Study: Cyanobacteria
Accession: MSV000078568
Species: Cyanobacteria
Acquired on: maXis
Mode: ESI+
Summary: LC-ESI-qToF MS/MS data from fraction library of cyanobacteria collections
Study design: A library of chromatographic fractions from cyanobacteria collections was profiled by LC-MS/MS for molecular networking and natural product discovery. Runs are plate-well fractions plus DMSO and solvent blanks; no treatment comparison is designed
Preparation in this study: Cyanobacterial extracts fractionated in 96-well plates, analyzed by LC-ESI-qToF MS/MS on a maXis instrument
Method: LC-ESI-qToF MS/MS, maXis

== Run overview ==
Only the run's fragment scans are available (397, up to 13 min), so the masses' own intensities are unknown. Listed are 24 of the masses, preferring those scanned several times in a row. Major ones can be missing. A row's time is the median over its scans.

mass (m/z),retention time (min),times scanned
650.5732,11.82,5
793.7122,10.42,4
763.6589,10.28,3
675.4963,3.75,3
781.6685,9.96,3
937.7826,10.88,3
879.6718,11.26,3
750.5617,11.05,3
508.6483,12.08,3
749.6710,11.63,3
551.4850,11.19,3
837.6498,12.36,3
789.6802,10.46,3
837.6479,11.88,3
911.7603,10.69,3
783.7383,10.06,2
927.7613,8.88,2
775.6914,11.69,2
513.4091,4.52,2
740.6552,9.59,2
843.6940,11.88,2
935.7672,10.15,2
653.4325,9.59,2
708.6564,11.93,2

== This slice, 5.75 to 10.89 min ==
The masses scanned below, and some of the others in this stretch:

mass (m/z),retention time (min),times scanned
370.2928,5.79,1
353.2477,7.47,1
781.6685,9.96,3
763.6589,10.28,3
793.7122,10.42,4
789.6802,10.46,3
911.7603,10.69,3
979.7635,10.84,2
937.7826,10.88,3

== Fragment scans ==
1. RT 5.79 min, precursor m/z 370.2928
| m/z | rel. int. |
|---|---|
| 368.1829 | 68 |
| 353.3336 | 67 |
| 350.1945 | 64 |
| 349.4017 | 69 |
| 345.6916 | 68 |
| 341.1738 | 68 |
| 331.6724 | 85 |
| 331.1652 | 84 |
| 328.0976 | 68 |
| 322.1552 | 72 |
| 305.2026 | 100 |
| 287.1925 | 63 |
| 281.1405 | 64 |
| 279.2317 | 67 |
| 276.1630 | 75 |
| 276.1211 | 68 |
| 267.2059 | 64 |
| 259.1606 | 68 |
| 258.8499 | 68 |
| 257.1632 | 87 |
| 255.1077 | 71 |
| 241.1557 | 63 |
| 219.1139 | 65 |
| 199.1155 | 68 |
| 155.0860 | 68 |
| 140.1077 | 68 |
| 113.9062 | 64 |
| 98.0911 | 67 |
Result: Best ion formula, uncertain: C21H40NO4+. This scan alone may not settle the call.

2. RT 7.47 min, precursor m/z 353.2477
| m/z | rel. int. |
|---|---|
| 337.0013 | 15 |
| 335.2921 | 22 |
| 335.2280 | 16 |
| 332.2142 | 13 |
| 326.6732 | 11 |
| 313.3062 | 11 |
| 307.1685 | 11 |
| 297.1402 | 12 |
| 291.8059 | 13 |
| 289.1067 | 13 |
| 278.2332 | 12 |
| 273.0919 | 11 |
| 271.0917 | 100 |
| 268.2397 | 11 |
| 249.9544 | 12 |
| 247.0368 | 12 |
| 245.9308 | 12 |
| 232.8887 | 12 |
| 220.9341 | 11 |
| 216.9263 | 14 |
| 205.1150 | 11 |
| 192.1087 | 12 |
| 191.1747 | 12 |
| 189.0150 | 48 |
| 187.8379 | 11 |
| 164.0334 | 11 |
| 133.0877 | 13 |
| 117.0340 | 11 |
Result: Best ion formula, uncertain: C22H34NaO2+. This ion alone may not settle the call.

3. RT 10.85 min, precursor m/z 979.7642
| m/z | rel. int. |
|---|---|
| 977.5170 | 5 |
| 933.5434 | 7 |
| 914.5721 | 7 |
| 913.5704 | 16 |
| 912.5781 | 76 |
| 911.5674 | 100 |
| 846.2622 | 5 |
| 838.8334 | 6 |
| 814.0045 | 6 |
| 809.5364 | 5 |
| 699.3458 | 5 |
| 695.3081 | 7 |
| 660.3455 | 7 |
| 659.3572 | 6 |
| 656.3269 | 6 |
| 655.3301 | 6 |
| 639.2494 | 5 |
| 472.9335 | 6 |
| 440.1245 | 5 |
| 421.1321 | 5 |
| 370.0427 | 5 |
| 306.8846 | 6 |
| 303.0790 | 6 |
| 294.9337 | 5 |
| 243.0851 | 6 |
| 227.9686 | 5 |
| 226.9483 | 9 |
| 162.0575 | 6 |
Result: Best ion formula, uncertain: C63H104NaO6+. This ion alone may not settle the call. Much of the strong signal is not assigned to this ion.

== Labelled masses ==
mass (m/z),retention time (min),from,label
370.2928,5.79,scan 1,tentatively C21H40NO4+
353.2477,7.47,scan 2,tentatively C22H34NaO2+
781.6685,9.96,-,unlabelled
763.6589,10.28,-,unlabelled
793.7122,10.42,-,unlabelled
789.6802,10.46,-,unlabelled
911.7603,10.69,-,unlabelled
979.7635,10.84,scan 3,tentatively C63H104NaO6+ (the spectrum may be mixed)
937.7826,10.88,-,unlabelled